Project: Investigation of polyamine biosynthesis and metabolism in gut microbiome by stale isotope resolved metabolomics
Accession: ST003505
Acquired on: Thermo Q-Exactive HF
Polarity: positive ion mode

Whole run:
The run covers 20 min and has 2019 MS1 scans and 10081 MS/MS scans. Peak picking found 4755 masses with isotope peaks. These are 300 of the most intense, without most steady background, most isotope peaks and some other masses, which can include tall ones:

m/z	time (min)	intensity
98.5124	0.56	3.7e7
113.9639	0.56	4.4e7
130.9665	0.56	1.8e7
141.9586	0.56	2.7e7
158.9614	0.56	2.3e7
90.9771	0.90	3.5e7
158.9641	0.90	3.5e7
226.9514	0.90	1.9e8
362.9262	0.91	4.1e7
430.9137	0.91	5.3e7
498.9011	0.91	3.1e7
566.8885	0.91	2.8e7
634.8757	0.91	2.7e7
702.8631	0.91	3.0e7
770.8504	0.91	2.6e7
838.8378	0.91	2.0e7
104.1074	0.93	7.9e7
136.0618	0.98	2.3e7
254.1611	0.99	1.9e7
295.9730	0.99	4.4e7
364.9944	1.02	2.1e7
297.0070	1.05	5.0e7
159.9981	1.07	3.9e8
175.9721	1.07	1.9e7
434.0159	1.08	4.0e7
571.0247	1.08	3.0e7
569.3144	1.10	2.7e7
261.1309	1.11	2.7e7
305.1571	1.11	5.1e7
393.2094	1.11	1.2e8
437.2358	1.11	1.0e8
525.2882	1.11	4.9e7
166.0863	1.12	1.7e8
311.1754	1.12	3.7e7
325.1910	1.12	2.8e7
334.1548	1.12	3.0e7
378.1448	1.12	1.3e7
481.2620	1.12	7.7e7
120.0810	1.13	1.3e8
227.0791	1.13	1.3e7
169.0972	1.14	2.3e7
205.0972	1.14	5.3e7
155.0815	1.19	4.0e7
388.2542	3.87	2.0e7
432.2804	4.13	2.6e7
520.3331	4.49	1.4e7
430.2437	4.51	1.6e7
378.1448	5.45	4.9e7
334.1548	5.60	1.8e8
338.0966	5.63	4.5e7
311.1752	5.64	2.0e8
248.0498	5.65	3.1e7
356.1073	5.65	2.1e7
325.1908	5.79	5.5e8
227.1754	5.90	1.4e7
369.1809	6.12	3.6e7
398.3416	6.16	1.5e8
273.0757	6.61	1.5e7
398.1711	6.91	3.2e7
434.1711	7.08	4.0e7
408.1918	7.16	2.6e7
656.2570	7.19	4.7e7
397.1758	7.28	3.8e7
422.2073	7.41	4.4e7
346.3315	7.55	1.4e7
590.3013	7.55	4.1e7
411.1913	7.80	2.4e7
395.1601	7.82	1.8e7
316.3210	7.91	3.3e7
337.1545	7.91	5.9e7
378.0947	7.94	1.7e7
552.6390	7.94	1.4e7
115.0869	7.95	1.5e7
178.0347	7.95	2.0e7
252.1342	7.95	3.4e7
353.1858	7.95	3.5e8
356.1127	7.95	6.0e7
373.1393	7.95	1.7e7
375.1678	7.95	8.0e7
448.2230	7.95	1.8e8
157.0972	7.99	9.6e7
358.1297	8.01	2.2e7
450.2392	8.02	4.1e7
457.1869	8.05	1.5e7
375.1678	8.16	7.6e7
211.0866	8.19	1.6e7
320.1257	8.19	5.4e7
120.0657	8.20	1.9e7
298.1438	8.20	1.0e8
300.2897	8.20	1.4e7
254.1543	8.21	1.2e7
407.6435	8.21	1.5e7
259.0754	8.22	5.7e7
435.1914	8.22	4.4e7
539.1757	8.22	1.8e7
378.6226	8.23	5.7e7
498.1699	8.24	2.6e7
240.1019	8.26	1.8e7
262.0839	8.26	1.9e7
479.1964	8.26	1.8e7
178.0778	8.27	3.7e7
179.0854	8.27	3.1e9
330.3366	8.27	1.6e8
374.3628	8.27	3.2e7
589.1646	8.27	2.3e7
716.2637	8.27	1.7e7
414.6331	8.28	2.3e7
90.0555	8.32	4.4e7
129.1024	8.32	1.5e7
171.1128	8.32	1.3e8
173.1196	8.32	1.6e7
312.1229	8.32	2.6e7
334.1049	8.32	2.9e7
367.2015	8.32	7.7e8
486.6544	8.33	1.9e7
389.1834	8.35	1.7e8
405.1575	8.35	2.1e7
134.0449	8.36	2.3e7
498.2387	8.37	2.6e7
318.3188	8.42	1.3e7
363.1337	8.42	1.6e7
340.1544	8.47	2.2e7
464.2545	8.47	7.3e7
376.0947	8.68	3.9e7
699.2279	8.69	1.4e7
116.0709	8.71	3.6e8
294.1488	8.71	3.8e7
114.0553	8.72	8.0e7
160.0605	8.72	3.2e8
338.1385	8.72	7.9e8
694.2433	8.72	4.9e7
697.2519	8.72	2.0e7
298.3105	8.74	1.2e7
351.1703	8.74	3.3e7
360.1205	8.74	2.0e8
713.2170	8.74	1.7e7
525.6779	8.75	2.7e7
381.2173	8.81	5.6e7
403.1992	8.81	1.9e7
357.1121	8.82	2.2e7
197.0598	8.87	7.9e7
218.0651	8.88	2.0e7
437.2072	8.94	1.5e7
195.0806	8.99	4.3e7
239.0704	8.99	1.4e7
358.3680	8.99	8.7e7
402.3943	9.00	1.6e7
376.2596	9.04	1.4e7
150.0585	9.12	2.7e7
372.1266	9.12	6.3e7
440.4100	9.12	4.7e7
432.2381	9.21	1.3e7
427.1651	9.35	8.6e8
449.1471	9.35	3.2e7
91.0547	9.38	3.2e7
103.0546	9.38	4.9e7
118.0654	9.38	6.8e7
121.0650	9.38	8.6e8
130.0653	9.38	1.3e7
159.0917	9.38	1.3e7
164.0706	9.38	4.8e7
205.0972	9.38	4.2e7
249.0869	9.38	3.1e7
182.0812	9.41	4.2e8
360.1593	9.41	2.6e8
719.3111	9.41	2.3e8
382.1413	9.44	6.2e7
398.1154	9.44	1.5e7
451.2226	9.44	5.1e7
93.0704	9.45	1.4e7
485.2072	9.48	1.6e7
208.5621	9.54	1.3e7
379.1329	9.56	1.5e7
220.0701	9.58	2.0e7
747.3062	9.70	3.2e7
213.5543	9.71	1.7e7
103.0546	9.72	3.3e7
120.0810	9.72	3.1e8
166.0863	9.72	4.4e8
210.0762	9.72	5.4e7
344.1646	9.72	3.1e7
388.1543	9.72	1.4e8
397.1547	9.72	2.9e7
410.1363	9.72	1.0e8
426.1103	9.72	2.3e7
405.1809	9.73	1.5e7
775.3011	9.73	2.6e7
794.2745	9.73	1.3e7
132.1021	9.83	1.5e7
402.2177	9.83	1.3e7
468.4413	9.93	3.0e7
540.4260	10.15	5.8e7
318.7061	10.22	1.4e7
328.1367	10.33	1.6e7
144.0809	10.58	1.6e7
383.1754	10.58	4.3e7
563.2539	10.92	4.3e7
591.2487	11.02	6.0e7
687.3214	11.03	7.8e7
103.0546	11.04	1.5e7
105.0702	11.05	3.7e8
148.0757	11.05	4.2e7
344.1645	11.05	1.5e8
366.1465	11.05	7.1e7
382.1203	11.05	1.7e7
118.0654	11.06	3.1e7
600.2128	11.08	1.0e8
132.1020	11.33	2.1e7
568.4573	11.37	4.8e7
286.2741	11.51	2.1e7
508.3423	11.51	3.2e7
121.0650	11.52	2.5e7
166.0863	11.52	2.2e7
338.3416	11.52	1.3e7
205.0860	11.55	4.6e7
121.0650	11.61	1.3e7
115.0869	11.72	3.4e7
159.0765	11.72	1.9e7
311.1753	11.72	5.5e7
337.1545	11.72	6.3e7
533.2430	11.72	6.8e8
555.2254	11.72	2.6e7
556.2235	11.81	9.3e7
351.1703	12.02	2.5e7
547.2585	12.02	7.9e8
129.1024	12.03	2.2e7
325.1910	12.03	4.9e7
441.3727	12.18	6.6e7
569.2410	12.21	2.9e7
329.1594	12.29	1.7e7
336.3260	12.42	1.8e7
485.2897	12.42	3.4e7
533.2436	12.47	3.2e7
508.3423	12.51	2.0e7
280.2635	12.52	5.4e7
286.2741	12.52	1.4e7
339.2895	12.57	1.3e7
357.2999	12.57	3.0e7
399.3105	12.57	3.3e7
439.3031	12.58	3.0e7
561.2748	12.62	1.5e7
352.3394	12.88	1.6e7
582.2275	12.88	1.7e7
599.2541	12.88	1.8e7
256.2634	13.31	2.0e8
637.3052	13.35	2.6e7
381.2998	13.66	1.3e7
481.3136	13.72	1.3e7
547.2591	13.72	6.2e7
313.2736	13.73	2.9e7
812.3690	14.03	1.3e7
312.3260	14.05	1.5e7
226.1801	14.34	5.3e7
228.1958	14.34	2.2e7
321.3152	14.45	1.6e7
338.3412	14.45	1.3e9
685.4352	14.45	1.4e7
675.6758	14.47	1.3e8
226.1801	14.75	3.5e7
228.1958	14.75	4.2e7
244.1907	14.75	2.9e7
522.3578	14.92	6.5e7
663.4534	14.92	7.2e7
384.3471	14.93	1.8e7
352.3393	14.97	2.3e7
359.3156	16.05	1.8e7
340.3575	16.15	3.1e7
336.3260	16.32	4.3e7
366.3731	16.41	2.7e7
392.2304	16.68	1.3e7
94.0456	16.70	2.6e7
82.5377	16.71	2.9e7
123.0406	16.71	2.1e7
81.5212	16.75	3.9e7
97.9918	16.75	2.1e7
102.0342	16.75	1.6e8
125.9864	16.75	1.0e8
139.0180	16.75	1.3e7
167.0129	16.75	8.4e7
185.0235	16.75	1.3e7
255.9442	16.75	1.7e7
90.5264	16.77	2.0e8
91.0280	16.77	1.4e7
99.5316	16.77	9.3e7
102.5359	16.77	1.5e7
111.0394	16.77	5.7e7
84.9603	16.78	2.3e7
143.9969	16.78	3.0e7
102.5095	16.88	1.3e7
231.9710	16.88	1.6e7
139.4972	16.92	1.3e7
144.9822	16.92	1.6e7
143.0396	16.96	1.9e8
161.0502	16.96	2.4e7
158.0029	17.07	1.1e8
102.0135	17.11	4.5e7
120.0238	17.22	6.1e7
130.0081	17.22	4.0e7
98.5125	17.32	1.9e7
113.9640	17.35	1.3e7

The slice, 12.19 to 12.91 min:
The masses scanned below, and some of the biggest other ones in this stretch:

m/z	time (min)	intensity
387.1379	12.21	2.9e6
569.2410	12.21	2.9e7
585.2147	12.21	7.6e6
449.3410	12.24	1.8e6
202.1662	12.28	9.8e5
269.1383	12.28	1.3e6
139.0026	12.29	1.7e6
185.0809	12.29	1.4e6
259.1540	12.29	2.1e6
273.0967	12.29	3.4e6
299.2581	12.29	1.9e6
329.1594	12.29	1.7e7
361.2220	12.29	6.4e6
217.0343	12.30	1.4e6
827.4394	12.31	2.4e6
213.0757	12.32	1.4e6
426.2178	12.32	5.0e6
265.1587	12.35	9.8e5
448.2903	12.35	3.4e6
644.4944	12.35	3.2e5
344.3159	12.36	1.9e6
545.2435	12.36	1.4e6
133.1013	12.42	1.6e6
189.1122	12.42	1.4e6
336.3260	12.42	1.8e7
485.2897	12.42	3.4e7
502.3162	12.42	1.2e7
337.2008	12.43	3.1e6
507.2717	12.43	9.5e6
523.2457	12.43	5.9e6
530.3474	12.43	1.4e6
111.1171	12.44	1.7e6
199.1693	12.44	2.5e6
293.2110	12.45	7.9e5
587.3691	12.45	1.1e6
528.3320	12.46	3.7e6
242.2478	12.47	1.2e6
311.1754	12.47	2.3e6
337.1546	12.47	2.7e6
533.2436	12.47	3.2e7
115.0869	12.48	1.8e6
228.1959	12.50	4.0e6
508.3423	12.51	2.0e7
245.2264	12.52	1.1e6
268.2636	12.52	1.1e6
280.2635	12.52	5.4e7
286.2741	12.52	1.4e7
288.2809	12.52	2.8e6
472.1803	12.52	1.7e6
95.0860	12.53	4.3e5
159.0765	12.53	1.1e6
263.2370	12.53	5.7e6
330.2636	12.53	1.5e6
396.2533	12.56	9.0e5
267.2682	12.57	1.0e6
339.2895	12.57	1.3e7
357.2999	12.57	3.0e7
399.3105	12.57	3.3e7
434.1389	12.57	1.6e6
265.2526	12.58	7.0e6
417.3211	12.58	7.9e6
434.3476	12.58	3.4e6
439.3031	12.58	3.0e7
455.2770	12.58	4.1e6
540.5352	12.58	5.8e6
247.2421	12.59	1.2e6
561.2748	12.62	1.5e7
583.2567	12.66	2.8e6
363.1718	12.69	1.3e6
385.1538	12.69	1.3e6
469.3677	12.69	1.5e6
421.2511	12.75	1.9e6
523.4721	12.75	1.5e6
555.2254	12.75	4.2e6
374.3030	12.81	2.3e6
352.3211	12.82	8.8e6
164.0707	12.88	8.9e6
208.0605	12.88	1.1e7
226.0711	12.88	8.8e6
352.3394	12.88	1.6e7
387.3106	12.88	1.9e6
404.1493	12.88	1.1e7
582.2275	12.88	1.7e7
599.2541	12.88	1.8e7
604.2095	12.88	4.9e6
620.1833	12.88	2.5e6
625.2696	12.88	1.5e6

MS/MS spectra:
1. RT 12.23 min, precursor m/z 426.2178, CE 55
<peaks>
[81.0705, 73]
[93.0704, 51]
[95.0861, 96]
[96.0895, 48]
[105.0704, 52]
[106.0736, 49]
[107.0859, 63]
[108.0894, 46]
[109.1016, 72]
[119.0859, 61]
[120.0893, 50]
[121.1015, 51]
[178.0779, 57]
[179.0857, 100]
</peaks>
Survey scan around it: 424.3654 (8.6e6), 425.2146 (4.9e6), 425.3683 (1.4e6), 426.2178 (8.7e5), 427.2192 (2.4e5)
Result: Small ions: 121.1015 C9H13+, 119.0859 C9H11+, 109.1016 C8H13+, 107.0859 C8H11+, 105.0704 C8H9+, 95.0861 C7H11+, 93.0704 C7H9+, 81.0705 C6H9+. Formula: undetermined. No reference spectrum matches.

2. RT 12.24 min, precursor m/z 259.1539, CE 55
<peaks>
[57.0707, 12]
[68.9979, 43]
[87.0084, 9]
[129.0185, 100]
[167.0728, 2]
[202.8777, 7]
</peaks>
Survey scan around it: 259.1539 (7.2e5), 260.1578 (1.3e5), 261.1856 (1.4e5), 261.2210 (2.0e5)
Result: Likely formula C13H22O5 ([M+H]+, ion C13H23O5+). (p = 0.97). Likely class: Keto acids and derivatives.
Peak formulas, by exact mass:
57.0707 C4H9+
68.9979 C3HO2+ (C10H22O3 lost)
87.0084 C3H3O3+ (C10H20O2 lost)
129.0185 C5H5O4+ (C8H18O lost)
Structure candidates for C13H22O5 [M+H]+, most likely first:
0.09 dibutyl 3-oxopentanedioate, CCCCOC(=O)CC(=O)CC(=O)OCCCC
0.05 dibutyl 2-acetylpropanedioate, CCCCOC(=O)C(C(C)=O)C(=O)OCCCC
0.03 ditert-butyl 3-oxopentanedioate, CC(C)(C)OC(=O)CC(=O)CC(=O)OC(C)(C)C
0.83 not listed

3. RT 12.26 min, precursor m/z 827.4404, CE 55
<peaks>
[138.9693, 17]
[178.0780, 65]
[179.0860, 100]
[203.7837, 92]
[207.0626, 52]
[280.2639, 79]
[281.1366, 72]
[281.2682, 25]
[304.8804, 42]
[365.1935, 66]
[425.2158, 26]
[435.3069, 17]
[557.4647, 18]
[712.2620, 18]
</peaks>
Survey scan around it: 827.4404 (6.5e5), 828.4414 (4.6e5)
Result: Tentative composition C40H68NaO16+.

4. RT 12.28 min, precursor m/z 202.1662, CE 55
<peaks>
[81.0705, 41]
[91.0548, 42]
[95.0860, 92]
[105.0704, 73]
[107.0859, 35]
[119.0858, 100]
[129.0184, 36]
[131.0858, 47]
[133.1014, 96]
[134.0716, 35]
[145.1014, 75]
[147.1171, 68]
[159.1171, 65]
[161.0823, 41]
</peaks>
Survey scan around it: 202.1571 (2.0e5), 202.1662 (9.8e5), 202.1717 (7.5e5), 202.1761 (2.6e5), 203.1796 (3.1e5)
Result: Formula: undetermined. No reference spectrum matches. The spectrum may be mixed.

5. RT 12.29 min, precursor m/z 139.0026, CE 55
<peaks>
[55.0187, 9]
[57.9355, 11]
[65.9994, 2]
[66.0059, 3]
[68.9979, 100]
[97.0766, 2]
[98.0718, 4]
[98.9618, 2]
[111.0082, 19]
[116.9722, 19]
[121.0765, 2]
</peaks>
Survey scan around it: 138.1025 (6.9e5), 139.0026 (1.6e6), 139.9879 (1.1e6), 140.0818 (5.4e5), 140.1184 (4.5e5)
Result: Composition C6H3O4+; not identified further. (p = 0.99).
Peak formulas, by exact mass:
55.0187 C3H3O+ (C3O3 lost)
68.9979 C3HO2+ (C3H2O2 lost)
111.0082 C5H3O3+ (CO lost)

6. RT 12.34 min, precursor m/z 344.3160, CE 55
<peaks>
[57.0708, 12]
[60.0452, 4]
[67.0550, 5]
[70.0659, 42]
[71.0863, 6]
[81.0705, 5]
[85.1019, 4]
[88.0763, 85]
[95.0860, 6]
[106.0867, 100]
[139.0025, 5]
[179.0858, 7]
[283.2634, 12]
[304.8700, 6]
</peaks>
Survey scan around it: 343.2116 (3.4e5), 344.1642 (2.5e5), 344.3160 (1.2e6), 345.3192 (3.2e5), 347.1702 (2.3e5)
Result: Likely formula C20H41NO3 ([M+H]+, ion C20H42NO3+). (p = 0.96). Likely class: Fatty Acyls.
Peak formulas, by exact mass:
57.0708 C4H9+
60.0452 C2H6NO+
67.0550 C5H7+
70.0659 C4H8N+
71.0863 C5H11+
81.0705 C6H9+
85.1019 C6H13+
88.0763 C4H10NO+
95.0860 C7H11+
106.0867 C4H12NO2+
283.2634 C18H35O2+ (C2H7NO lost)
Structure candidates for C20H41NO3 [M+H]+, most likely first:
0.28 N,N-bis(2-hydroxyethyl)hexadecanamide, CCCCCCCCCCCCCCCC(=O)N(CCO)CCO
0.72 not listed

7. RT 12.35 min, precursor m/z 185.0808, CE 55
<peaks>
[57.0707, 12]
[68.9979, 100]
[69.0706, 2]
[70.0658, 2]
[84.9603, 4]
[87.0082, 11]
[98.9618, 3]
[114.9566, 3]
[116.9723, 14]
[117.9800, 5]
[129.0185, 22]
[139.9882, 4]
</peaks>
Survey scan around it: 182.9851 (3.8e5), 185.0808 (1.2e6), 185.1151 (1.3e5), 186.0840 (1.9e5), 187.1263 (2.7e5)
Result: Composition C9H13O4+; not identified further. (p = 0.99).
Peak formulas, by exact mass:
57.0707 C4H9+ (C5H4O4 lost)
68.9979 C3HO2+ (C6H12O2 lost)
87.0082 C3H3O3+ (C6H10O lost)
129.0185 C5H5O4+ (C4H8 lost)

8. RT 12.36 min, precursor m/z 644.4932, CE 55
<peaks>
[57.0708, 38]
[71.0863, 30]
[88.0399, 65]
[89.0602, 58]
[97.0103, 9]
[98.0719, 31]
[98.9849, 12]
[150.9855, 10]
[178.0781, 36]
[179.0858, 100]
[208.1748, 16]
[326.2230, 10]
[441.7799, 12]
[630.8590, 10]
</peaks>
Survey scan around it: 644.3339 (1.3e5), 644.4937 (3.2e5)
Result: Small ions: 98.0719 C4H8N3+, 89.0602 C4H9O2+, 88.0399 C3H6NO2+. Commonly read as 89.0602 (polyethylene glycol unit), though other structures fit. Formula: undetermined. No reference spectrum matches.

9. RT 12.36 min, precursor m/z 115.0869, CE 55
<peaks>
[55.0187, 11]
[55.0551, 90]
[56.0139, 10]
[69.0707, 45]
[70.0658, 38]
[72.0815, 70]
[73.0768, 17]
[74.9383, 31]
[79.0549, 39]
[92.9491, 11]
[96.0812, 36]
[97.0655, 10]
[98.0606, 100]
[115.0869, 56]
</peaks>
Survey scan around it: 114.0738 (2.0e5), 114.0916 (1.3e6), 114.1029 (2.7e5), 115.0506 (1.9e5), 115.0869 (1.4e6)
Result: Likely formula C5H10N2O ([M+H]+, ion C5H11N2O+). (p = 0.87).
Peak formulas, by exact mass:
55.0187 C3H3O+ (C2H8N2 lost)
55.0551 C4H7+ (CH4N2O lost)
56.0139 C2H2NO+ (C3H9N lost)
70.0658 C4H8N+ (CH3NO lost)
72.0815 C4H10N+ (HNCO lost)
73.0768 C3H9N2+ (C2H2O lost)
98.0606 C5H8NO+ (NH3 lost)
115.0869 precursor
Structure candidates for C5H10N2O [M+H]+, most likely first:
0.43 pyrrolidine-1-carboxamide, NC(=O)N1CCCC1
0.04 1,3-diazepan-2-one, O=C1NCCCCN1
0.53 not listed

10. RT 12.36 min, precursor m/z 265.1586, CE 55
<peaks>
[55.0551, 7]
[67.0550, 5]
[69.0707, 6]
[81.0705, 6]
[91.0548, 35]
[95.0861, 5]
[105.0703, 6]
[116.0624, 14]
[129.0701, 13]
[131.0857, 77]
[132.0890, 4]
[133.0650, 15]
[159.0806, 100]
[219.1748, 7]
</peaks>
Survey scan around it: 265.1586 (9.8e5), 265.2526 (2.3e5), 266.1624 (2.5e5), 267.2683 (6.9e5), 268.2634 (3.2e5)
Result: Likely formula C19H20O ([M+H]+, ion C19H21O+). (p = 0.96).
Peak formulas, by exact mass:
55.0551 C4H7+
67.0550 C5H7+ (C14H14O lost)
69.0707 C5H9+ (C14H12O lost)
81.0705 C6H9+ (C13H12O lost)
91.0548 C7H7+ (C12H14O lost)
95.0861 C7H11+ (C12H10O lost)
105.0703 C8H9+ (C11H12O lost)
116.0624 C9H8+•
129.0701 C10H9+ (C9H12O lost)
131.0857 C10H11+ (C9H10O lost)
133.0650 C9H9O+ (C10H12 lost)
159.0806 C11H11O+ (C8H10 lost)

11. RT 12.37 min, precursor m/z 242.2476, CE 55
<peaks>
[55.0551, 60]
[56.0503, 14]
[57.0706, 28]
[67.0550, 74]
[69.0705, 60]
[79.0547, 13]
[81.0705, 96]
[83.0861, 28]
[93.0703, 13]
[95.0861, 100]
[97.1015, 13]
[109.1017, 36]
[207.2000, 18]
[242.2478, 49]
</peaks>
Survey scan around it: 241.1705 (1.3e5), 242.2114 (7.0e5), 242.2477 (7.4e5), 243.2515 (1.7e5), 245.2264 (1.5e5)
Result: Likely formula C15H31NO ([M+H]+, ion C15H32NO+). (p = 0.93).
Peak formulas, by exact mass:
55.0551 C4H7+ (C11H25NO lost)
56.0503 C3H6N+ (C12H26O lost)
57.0706 C4H9+ (C11H23NO lost)
67.0550 C5H7+
69.0705 C5H9+ (C10H23NO lost)
79.0547 C6H7+
81.0705 C6H9+
83.0861 C6H11+ (C9H21NO lost)
93.0703 C7H9+
95.0861 C7H11+
97.1015 C7H13+ (C8H19NO lost)
109.1017 C8H13+
242.2478 precursor

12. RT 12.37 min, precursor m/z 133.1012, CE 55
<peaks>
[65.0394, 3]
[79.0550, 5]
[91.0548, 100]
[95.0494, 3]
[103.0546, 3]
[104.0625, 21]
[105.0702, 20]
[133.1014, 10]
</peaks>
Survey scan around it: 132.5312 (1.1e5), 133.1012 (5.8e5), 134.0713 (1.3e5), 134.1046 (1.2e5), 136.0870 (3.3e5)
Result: Composition C10H13+; not identified further. (p = 0.99).
Peak formulas, by exact mass:
79.0550 C6H7+ (C4H6 lost)
91.0548 C7H7+ (C3H6 lost)
104.0625 C8H8+•
105.0702 C8H9+ (C2H4 lost)
133.1014 precursor

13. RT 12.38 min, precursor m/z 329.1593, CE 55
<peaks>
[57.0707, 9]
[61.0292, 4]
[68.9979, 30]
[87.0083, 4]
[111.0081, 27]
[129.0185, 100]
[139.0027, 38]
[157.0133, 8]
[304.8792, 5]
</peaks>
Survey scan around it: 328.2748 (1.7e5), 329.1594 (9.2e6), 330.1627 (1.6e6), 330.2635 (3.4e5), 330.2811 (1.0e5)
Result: Composition C16H25O7+; not identified further. (p = 0.99). Likely class: Carboxylic acids and derivatives.
Peak formulas, by exact mass:
57.0707 C4H9+
61.0292 C2H5O2+
68.9979 C3HO2+
87.0083 C3H3O3+
111.0081 C5H3O3+
129.0185 C5H5O4+
157.0133 C6H5O5+ (C10H20O2 lost)
Structure candidates for C16H26O8 [M+H-H2O]+, most likely first:
0.10 CCCCCCCCOC(=O)CC(O)(CC(=O)OC(C)=O)C(=O)O
0.09 CCCCOC(=O)CC(O)(CC(=O)OCCCC)C(=O)OC(C)=O
0.09 CCCCOC(=O)CC(O)(CC(=O)OC(C)=O)C(=O)OCCCC
0.05 3-acetyloxycarbonyl-3-hydroxy-5-octoxy-5-oxopentanoic acid, CCCCCCCCOC(=O)CC(O)(CC(=O)O)C(=O)OC(C)=O
0.05 CCCCC(CC)COC(=O)CC(O)(CC(=O)OC(C)=O)C(=O)O
0.62 not listed

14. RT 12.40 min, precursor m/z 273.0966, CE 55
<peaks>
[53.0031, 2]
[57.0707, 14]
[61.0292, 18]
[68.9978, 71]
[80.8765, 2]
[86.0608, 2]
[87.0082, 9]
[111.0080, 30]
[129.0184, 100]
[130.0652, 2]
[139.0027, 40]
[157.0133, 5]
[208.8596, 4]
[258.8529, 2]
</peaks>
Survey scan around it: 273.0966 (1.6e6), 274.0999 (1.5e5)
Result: Composition C12H17O7+; not identified further. (p = 0.99). Likely class: Carboxylic acids and derivatives.
Peak formulas, by exact mass:
57.0707 C4H9+
61.0292 C2H5O2+
68.9978 C3HO2+
87.0082 C3H3O3+ (C9H14O4 lost)
111.0080 C5H3O3+ (C7H14O4 lost)
129.0184 C5H5O4+ (C7H12O3 lost)
157.0133 C6H5O5+ (C6H12O2 lost)

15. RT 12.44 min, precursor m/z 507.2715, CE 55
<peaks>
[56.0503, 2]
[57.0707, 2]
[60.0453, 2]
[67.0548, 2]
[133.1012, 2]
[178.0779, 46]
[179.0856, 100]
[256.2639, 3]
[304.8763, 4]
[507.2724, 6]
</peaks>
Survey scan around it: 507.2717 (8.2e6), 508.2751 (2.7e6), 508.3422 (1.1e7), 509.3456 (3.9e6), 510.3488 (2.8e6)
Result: [M+Na]+ of C29H40O6, probably CCCc1ccc(C2OC(C(O)CO)C3OC(c4ccc(CCC)cc4)OC(CCC)C3O2)cc1. (p = 0.81). Likely class: Benzene and substituted derivatives. Another ion of the same compound would help confirm this.
Peak formulas, by exact mass:
178.0779 C14H10+•
179.0856 C14H11+
507.2724 precursor

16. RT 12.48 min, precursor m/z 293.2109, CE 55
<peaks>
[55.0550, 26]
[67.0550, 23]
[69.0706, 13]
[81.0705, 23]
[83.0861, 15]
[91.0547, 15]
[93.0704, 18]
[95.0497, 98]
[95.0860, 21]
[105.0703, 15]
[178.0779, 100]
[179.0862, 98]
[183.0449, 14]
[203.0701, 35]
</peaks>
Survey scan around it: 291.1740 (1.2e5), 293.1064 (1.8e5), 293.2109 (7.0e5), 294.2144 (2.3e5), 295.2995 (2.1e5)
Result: Likely formula C18H28O3 ([M+H]+, ion C18H29O3+). (p = 0.74).
Peak formulas, by exact mass:
55.0550 C4H7+
67.0550 C5H7+
69.0706 C5H9+
81.0705 C6H9+
83.0861 C6H11+
91.0547 C7H7+
93.0704 C7H9+
95.0497 C6H7O+ (C12H22O2 lost)
95.0860 C7H11+ (C11H18O3 lost)
105.0703 C8H9+ (C10H20O3 lost)

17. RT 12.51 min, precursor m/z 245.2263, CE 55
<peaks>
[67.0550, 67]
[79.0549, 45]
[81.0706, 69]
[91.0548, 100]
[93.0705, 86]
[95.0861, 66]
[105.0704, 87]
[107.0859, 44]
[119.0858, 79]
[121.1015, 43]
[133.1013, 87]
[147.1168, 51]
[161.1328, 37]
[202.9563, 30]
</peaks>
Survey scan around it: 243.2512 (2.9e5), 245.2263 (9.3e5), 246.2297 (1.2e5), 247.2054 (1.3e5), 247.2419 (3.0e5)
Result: Formula only (level 4): ion C18H29+; adduct uncertain.
Peak formulas, by exact mass:
67.0550 C5H7+ (C13H22 lost)
79.0549 C6H7+ (C12H22 lost)
81.0706 C6H9+ (C12H20 lost)
91.0548 C7H7+ (C11H22 lost)
93.0705 C7H9+ (C11H20 lost)
95.0861 C7H11+ (C11H18 lost)
105.0704 C8H9+ (C10H20 lost)
107.0859 C8H11+ (C10H18 lost)
119.0858 C9H11+ (C9H18 lost)
121.1015 C9H13+ (C9H16 lost)
133.1013 C10H13+ (C8H16 lost)
147.1168 C11H15+ (C7H14 lost)
161.1328 C12H17+ (C6H12 lost)

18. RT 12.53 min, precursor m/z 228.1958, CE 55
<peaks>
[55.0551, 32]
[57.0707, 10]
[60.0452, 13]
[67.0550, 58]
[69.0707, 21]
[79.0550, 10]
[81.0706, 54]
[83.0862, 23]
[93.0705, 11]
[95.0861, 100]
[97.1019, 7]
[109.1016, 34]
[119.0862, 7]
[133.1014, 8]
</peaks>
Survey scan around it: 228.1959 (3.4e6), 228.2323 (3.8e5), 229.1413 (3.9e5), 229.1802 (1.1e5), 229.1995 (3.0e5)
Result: Likely formula C13H25NO2 ([M+H]+, ion C13H26NO2+). (p = 0.82).
Peak formulas, by exact mass:
55.0551 C4H7+ (C9H19NO2 lost)
57.0707 C4H9+ (C9H17NO2 lost)
60.0452 C2H6NO+ (C11H20O lost)
67.0550 C5H7+ (C8H19NO2 lost)
69.0707 C5H9+ (C8H17NO2 lost)
79.0550 C6H7+
81.0706 C6H9+ (C7H17NO2 lost)
83.0862 C6H11+ (C7H15NO2 lost)
93.0705 C7H9+
95.0861 C7H11+ (C6H15NO2 lost)
97.1019 C7H13+ (C6H13NO2 lost)
109.1016 C8H13+ (C5H13NO2 lost)
119.0862 C9H11+
133.1014 C10H13+

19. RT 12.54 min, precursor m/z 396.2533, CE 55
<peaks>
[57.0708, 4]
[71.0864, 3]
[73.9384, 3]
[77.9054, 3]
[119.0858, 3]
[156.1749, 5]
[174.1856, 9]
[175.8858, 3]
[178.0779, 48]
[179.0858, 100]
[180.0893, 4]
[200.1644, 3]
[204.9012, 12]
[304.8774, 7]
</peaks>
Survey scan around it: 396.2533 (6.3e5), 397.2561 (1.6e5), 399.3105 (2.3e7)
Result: Composition C25H34NO3+; not identified further. (p = 0.97).
Peak formulas, by exact mass:
57.0708 C4H9+
156.1749 C10H22N+
174.1856 C10H24NO+
178.0779 C14H10+•
179.0858 C14H11+

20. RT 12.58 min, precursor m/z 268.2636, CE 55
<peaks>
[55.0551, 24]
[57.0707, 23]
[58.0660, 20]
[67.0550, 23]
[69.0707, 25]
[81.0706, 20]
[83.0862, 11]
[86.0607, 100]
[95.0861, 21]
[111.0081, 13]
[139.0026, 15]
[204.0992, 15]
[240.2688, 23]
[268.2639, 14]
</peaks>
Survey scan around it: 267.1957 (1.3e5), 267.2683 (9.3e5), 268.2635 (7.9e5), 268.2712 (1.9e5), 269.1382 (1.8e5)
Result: Composition C17H34NO+; not identified further. (p = 0.99).
Peak formulas, by exact mass:
55.0551 C4H7+
57.0707 C4H9+
58.0660 C3H8N+
67.0550 C5H7+
69.0707 C5H9+ (C12H25NO lost)
81.0706 C6H9+ (C11H25NO lost)
83.0862 C6H11+ (C11H23NO lost)
86.0607 C4H8NO+ (C13H26 lost)
95.0861 C7H11+ (C10H23NO lost)
240.2688 C16H34N+ (CO lost)
268.2639 precursor

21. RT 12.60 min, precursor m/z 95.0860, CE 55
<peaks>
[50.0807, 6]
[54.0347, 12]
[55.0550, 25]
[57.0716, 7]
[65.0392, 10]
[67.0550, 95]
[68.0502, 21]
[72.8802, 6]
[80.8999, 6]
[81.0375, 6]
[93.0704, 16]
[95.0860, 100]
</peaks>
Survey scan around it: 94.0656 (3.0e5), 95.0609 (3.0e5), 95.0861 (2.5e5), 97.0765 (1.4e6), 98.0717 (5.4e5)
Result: Comes out with scan 18, which has this ion among its fragments, so it may be a piece broken off in the ion source. Without that clue: Composition C7H11+; not identified further. (p = 1.00).
Peak formulas, by exact mass:
55.0550 C4H7+ (C3H4 lost)
65.0392 C5H5+ (C2H6 lost)
67.0550 C5H7+ (C2H4 lost)
95.0860 precursor

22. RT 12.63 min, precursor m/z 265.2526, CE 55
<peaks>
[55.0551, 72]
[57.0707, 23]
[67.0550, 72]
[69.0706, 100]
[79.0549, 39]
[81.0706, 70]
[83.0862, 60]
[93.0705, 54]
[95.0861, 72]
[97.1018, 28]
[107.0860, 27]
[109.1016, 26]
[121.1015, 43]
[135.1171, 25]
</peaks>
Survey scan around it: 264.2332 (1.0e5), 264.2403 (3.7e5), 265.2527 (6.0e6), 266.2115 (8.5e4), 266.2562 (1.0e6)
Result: Composition C18H33O+; not identified further. (p = 1.00).
Peak formulas, by exact mass:
55.0551 C4H7+
57.0707 C4H9+
67.0550 C5H7+ (C13H26O lost)
69.0706 C5H9+ (C13H24O lost)
79.0549 C6H7+ (C12H26O lost)
81.0706 C6H9+ (C12H24O lost)
83.0862 C6H11+ (C12H22O lost)
93.0705 C7H9+ (C11H24O lost)
95.0861 C7H11+ (C11H22O lost)
97.1018 C7H13+ (C11H20O lost)
107.0860 C8H11+ (C10H22O lost)
109.1016 C8H13+ (C10H20O lost)
121.1015 C9H13+ (C9H20O lost)
135.1171 C10H15+ (C8H18O lost)

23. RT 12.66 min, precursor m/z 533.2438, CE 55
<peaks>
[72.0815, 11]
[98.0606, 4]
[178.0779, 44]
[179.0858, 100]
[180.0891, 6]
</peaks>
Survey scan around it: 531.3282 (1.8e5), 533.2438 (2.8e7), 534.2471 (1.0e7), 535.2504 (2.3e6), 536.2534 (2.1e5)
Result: Likely formula C34H32N2O4 ([M+H]+, ion C34H33N2O4+). (p = 0.93).
Peak formulas, by exact mass:
72.0815 C4H10N+
178.0779 C14H10+•
179.0858 C14H11+
Structure candidates for C34H32N2O4 [M+H]+, most likely first:
0.23 O=C(NCCCCNC(=O)OCC1c2ccccc2-c2ccccc21)OCC1c2ccccc2-c2ccccc21 (in silico)
0.77 not listed

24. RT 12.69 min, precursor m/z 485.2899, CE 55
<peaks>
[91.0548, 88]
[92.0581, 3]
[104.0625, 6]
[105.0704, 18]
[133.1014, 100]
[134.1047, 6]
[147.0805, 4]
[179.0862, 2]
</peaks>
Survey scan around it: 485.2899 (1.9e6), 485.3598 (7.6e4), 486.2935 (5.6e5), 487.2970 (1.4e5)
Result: This mass peaks at the same time as that of scan 15, and the two masses fit one molecule, C29H40O6, as [M+Na]+ there and [M+H]+ here. C29H40O6, [M+H]+: C(C)Cc1ccc(C2OC(C(O)CO)C3OC(c4ccc(CCC)cc4)OC(CCC)C3O2)cc1 or an isomer (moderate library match). Belongs to Benzenoids > Benzene and substituted derivatives.
Peak formulas, by exact mass:
91.0548 C7H7+
105.0704 C8H9+
133.1014 C10H13+
147.0805 C10H11O+

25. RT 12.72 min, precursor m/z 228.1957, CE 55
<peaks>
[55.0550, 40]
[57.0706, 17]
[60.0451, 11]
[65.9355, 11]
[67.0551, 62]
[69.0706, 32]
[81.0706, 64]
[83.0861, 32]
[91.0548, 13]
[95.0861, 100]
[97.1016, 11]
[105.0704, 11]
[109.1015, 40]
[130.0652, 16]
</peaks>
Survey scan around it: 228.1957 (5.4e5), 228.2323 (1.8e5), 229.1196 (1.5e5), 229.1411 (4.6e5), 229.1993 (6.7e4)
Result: Composition C13H26NO2+; not identified further. (p = 1.00).
Peak formulas, by exact mass:
55.0550 C4H7+ (C9H19NO2 lost)
57.0706 C4H9+ (C9H17NO2 lost)
60.0451 C2H6NO+ (C11H20O lost)
67.0551 C5H7+ (C8H19NO2 lost)
69.0706 C5H9+ (C8H17NO2 lost)
81.0706 C6H9+ (C7H17NO2 lost)
83.0861 C6H11+ (C7H15NO2 lost)
91.0548 C7H7+
95.0861 C7H11+ (C6H15NO2 lost)
97.1016 C7H13+ (C6H13NO2 lost)
105.0704 C8H9+
109.1015 C8H13+ (C5H13NO2 lost)

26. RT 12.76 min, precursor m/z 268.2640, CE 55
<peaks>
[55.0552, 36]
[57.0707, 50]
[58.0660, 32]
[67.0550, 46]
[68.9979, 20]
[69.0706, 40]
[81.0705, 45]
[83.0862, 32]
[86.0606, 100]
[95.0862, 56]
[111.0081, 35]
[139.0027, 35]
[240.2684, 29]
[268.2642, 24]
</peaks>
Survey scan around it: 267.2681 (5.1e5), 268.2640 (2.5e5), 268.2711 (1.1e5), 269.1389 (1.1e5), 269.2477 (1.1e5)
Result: Composition C17H34NO+; not identified further. (p = 0.99).
Peak formulas, by exact mass:
55.0552 C4H7+
57.0707 C4H9+
58.0660 C3H8N+
67.0550 C5H7+
69.0706 C5H9+ (C12H25NO lost)
81.0705 C6H9+ (C11H25NO lost)
83.0862 C6H11+ (C11H23NO lost)
86.0606 C4H8NO+ (C13H26 lost)
95.0862 C7H11+ (C10H23NO lost)
268.2642 precursor

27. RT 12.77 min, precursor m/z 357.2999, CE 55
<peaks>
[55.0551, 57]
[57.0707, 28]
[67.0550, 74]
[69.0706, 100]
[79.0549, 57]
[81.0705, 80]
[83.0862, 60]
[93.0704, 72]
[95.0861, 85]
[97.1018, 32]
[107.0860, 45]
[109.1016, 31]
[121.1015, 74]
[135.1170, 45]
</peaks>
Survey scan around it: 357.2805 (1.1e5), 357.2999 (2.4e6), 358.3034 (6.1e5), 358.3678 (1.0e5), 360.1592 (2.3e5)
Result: [M+H]+ of MG 18:1, C21H40O4. (p = 0.96).
Peak formulas, by exact mass:
55.0551 C4H7+
57.0707 C4H9+
67.0550 C5H7+
69.0706 C5H9+
79.0549 C6H7+
81.0705 C6H9+
83.0862 C6H11+
93.0704 C7H9+
95.0861 C7H11+
97.1018 C7H13+
107.0860 C8H11+
109.1016 C8H13+
121.1015 C9H13+
135.1170 C10H15+

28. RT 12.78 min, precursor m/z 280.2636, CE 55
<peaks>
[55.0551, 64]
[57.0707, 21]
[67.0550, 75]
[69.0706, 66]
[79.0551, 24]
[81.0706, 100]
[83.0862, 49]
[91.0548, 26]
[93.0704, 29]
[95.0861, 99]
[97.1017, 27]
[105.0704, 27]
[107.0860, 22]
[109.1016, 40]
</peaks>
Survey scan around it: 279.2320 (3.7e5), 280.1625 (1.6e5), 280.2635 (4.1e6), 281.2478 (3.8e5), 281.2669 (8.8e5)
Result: Composition C18H34NO+; not identified further. (p = 1.00). Likely class: Fatty Acyls.
Peak formulas, by exact mass:
55.0551 C4H7+
57.0707 C4H9+
67.0550 C5H7+
69.0706 C5H9+
79.0551 C6H7+
81.0706 C6H9+ (C12H25NO lost)
83.0862 C6H11+ (C12H23NO lost)
91.0548 C7H7+
93.0704 C7H9+ (C11H25NO lost)
95.0861 C7H11+ (C11H23NO lost)
97.1017 C7H13+ (C11H21NO lost)
105.0704 C8H9+
107.0860 C8H11+ (C10H23NO lost)
109.1016 C8H13+ (C10H21NO lost)

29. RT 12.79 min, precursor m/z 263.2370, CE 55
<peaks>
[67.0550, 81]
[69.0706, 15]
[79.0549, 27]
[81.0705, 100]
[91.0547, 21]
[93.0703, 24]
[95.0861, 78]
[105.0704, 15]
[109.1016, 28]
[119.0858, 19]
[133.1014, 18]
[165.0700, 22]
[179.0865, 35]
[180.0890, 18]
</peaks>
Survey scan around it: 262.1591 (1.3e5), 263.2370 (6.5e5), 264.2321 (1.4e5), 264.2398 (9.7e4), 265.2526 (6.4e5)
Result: Appears at about the same time as scan 28, and together they fit one molecule, C18H30O, as [M+NH4]+ there and [M+H]+ here. So this ion is probably C18H31O+.
Peak formulas, by exact mass:
67.0550 C5H7+ (C13H24O lost)
69.0706 C5H9+ (C13H22O lost)
79.0549 C6H7+ (C12H24O lost)
81.0705 C6H9+ (C12H22O lost)
91.0547 C7H7+ (C11H24O lost)
93.0703 C7H9+ (C11H22O lost)
95.0861 C7H11+ (C11H20O lost)
105.0704 C8H9+ (C10H22O lost)
109.1016 C8H13+ (C10H18O lost)
119.0858 C9H11+ (C9H20O lost)
133.1014 C10H13+ (C8H18O lost)

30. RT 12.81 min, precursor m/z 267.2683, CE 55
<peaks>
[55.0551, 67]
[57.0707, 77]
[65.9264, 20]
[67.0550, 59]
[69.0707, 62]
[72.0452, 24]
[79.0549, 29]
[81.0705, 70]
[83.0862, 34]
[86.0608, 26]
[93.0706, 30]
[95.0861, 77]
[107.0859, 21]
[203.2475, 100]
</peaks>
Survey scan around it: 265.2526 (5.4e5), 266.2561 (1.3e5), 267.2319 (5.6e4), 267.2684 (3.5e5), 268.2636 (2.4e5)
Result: Likely formula C18H34O ([M+H]+, ion C18H35O+). (p = 0.90).
Peak formulas, by exact mass:
55.0551 C4H7+
57.0707 C4H9+
67.0550 C5H7+
69.0707 C5H9+ (C13H26O lost)
79.0549 C6H7+
81.0705 C6H9+ (C12H26O lost)
83.0862 C6H11+ (C12H24O lost)
93.0706 C7H9+
95.0861 C7H11+ (C11H24O lost)
107.0859 C8H11+

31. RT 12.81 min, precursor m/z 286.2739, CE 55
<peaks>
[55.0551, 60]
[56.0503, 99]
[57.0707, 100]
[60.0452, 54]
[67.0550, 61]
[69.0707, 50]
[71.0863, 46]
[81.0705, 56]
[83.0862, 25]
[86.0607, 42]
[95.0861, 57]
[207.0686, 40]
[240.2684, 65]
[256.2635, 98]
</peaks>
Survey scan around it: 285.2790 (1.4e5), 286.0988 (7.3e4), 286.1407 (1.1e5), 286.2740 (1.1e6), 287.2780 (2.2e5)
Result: Composition C17H36NO2+; not identified further. (p = 1.00). Likely class: Organooxygen compounds.
Peak formulas, by exact mass:
55.0551 C4H7+
56.0503 C3H6N+
57.0707 C4H9+
60.0452 C2H6NO+
67.0550 C5H7+
69.0707 C5H9+
71.0863 C5H11+
81.0705 C6H9+
83.0862 C6H11+
86.0607 C4H8NO+
95.0861 C7H11+
256.2635 C16H34NO+ (CH2O lost)

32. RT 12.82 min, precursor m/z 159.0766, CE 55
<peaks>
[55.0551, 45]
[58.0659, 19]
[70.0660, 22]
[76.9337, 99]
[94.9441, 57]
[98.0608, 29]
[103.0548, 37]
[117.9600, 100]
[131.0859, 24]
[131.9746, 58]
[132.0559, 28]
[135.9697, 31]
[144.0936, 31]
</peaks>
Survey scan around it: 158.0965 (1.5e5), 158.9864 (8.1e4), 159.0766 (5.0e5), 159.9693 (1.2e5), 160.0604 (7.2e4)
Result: Tentative composition C6H11N2O3+. The call may need more than this one scan.

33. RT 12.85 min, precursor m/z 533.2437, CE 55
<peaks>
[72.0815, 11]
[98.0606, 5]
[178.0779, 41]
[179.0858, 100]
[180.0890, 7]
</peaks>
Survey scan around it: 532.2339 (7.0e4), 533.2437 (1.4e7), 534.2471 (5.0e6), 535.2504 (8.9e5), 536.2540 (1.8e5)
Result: Composition C34H33N2O4+; not identified further. (p = 0.93).
Peak formulas, by exact mass:
72.0815 C4H10N+
98.0606 C5H8NO+
178.0779 C14H10+•
179.0858 C14H11+

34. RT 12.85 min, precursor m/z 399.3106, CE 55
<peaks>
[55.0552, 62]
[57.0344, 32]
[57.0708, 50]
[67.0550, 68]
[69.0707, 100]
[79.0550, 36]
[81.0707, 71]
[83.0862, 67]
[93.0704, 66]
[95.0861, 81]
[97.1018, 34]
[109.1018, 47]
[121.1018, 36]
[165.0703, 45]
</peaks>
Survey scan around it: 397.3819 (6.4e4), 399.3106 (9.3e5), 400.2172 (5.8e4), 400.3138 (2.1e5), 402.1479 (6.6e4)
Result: Likely formula C23H42O5 ([M+H]+, ion C23H43O5+). (p = 0.96). Likely class: Glycerolipids.
Peak formulas, by exact mass:
55.0552 C4H7+
57.0344 C3H5O+
57.0708 C4H9+
67.0550 C5H7+
69.0707 C5H9+
79.0550 C6H7+
81.0707 C6H9+
83.0862 C6H11+
93.0704 C7H9+
95.0861 C7H11+
97.1018 C7H13+
109.1018 C8H13+
121.1018 C9H13+

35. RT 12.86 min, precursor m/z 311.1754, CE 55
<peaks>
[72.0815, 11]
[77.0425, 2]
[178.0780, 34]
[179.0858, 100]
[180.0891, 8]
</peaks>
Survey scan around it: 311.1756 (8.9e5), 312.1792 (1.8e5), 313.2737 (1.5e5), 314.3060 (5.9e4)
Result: Tentatively NCCCCNC(=O)OCC1c2ccccc2-c2ccccc21 or a related isomer (C19H22N2O2, [M+H]+). (p = 0.52). Likely class: Fluorenes.
Peak formulas, by exact mass:
72.0815 C4H10N+
178.0780 C14H10+•
179.0858 C14H11+ (C5H12N2O2 lost)
Structure candidates for C19H22N2O2 [M+H]+, most likely first:
0.46 NCCCCNC(=O)OCC1c2ccccc2-c2ccccc21
0.54 not listed

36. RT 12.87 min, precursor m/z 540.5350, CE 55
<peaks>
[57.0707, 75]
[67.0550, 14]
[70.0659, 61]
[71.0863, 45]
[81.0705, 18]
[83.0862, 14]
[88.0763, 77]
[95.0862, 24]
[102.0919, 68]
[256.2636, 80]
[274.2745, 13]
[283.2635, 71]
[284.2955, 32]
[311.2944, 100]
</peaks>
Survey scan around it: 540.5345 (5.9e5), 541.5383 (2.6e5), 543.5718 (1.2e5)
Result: Composition C34H70NO3+; not identified further. (p = 0.95). Likely class: Fatty Acyls.
Peak formulas, by exact mass:
57.0707 C4H9+
67.0550 C5H7+
70.0659 C4H8N+
71.0863 C5H11+
81.0705 C6H9+
83.0862 C6H11+
88.0763 C4H10NO+
95.0862 C7H11+
102.0919 C5H12NO+
256.2636 C16H34NO+
274.2745 C16H36NO2+
283.2635 C18H35O2+
284.2955 C18H38NO+

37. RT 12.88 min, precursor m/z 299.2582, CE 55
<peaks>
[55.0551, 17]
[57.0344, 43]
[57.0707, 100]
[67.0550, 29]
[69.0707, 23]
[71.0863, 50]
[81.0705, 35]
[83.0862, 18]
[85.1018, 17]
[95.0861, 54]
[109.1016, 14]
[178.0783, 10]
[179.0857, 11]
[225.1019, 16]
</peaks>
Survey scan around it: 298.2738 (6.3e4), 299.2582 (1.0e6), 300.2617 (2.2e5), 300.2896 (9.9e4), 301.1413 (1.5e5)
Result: Tentatively the lipid MG 15:0 (C18H36O4, [M+H-H2O]+). (p = 0.50).
Peak formulas, by exact mass:
55.0551 C4H7+
57.0344 C3H5O+
57.0707 C4H9+
67.0550 C5H7+
69.0707 C5H9+
71.0863 C5H11+
81.0705 C6H9+
83.0862 C6H11+
85.1018 C6H13+
95.0861 C7H11+
109.1016 C8H13+ (C10H22O3 lost)

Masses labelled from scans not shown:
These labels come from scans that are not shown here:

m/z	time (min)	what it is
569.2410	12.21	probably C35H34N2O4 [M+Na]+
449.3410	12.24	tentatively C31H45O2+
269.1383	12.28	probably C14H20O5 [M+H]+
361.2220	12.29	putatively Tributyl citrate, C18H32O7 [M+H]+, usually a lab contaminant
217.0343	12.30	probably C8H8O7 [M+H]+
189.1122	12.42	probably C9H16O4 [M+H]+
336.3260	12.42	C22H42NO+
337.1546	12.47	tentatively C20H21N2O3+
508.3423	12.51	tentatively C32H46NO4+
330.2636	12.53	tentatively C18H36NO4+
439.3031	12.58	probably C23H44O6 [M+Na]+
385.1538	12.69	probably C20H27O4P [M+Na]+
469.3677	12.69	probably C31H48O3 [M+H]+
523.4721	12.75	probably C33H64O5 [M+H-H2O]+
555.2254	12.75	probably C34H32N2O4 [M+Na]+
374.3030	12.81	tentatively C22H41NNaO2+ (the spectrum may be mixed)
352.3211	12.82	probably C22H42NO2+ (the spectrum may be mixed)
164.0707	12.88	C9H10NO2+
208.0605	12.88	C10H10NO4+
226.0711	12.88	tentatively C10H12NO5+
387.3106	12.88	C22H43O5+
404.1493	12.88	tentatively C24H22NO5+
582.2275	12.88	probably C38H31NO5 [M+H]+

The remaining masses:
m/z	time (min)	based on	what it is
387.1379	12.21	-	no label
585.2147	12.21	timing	probably [M+K]+ of the molecule that gives 569.2410 (C35H34N2O4)
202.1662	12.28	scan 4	no label
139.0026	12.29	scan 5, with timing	C6H3O4+, probably an in-source fragment of the molecule that gives 273.0967 (C12H17O7+)
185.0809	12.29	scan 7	C9H13O4+
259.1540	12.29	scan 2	probably C13H22O5 [M+H]+
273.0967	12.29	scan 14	C12H17O7+
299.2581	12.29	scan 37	tentatively MG 15:0, C18H36O4 [M+H-H2O]+
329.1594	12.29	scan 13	C16H25O7+
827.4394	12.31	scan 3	tentatively C40H68NaO16+
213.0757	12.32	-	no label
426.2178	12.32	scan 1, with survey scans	probably an isotope peak of 425.2144
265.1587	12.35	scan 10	probably C19H20O [M+H]+
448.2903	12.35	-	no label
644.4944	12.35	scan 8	no label
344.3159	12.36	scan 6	probably C20H41NO3 [M+H]+
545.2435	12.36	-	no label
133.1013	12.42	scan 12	C10H13+
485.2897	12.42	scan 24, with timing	probably [M+H]+ of the molecule that gives 507.2717 (C29H40O6)
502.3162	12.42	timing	probably [M+NH4]+ of the molecule that gives 507.2717 (C29H40O6)
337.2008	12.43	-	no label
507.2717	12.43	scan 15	likely CCCc1ccc(C2OC(C(O)CO)C3OC(c4ccc(CCC)cc4)OC(CCC)C3O2)cc1, C29H40O6 [M+Na]+
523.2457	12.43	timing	probably [M+K]+ of the molecule that gives 507.2717 (C29H40O6)
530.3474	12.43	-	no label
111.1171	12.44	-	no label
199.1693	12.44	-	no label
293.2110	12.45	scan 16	probably C18H28O3 [M+H]+
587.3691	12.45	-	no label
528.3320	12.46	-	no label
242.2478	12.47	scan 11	probably C15H31NO [M+H]+
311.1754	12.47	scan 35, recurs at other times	tentatively NCCCCNC(=O)OCC1c2ccccc2-c2ccccc21 or an isomer, C19H22N2O2 [M+H]+ (perhaps background, or a peak's tail)
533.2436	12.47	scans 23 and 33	probably C34H32N2O4 [M+H]+
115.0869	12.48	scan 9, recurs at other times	probably C5H10N2O [M+H]+ (perhaps background, or a peak's tail)
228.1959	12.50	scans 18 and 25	probably C13H25NO2 [M+H]+
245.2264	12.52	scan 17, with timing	probably [M+H-H2O]+ of the molecule that gives 280.2635 (C18H30O)
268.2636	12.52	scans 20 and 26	C17H34NO+
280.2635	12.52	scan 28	C18H34NO+, which with 263.2370 and 245.2264 fits [M+NH4]+ of C18H30O
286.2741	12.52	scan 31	C17H36NO2+
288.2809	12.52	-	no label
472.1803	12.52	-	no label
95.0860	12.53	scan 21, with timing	C7H11+, probably an in-source fragment of the molecule that gives 228.1959 (C13H25NO2)
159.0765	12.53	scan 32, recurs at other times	tentatively C6H11N2O3+ (perhaps background, or a peak's tail)
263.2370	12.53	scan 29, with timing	probably [M+H]+ of the molecule that gives 280.2635 (C18H30O)
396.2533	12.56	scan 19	C25H34NO3+
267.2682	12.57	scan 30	probably C18H34O [M+H]+
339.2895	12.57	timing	probably [M+H-H2O]+ of the molecule that gives 357.2999 (MG 18:1)
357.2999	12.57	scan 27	MG 18:1, C21H40O4 [M+H]+
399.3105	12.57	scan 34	probably C23H42O5 [M+H]+
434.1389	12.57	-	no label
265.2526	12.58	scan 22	C18H33O+
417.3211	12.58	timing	probably [M+H]+ of the molecule that gives 439.3031 (C23H44O6)
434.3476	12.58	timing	probably [M+NH4]+ of the molecule that gives 439.3031 (C23H44O6)
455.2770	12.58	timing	probably [M+K]+ of the molecule that gives 439.3031 (C23H44O6)
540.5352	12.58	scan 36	C34H70NO3+
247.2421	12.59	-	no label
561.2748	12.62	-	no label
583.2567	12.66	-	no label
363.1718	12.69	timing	probably [M+H]+ of the molecule that gives 385.1538 (C20H27O4P)
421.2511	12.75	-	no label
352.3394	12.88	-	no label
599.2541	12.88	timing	probably [M+NH4]+ of the molecule that gives 582.2275 (C38H31NO5)
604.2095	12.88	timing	probably [M+Na]+ of the molecule that gives 582.2275 (C38H31NO5)
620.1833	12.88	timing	probably [M+K]+ of the molecule that gives 582.2275 (C38H31NO5)
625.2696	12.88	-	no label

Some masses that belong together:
- At 12.21 min, 2 masses probably come from one molecule, C35H34N2O4: 569.2410 [M+Na]+ and 585.2147 [M+K]+.
- At 12.43 min, 4 masses probably come from one molecule, likely CCCc1ccc(C2OC(C(O)CO)C3OC(c4ccc(CCC)cc4)OC(CCC)C3O2)cc1 (C29H40O6): 507.2717 [M+Na]+, 485.2897 [M+H]+, 502.3162 [M+NH4]+ and 523.2457 [M+K]+.
- At 12.50 min, 2 masses probably come from one molecule, C13H25NO2: 228.1959 [M+H]+ and 95.0860 fragment.
- At 12.52 min, 3 masses probably come from one molecule, C18H30O: 280.2635 [M+NH4]+, 263.2370 [M+H]+ and 245.2264 [M+H-H2O]+.
- At 12.57 min, 2 masses probably come from one molecule, MG 18:1 (C21H40O4): 357.2999 [M+H]+ and 339.2895 [M+H-H2O]+.
- At 12.58 min, 4 masses probably come from one molecule, C23H44O6: 439.3031 [M+Na]+, 417.3211 [M+H]+, 434.3476 [M+NH4]+ and 455.2770 [M+K]+.
- At 12.69 min, 2 masses probably come from one molecule, C20H27O4P: 385.1538 [M+Na]+ and 363.1718 [M+H]+.
- At 12.88 min, 4 masses probably come from one molecule, C38H31NO5: 582.2275 [M+H]+, 604.2095 [M+Na]+, 599.2541 [M+NH4]+ and 620.1833 [M+K]+.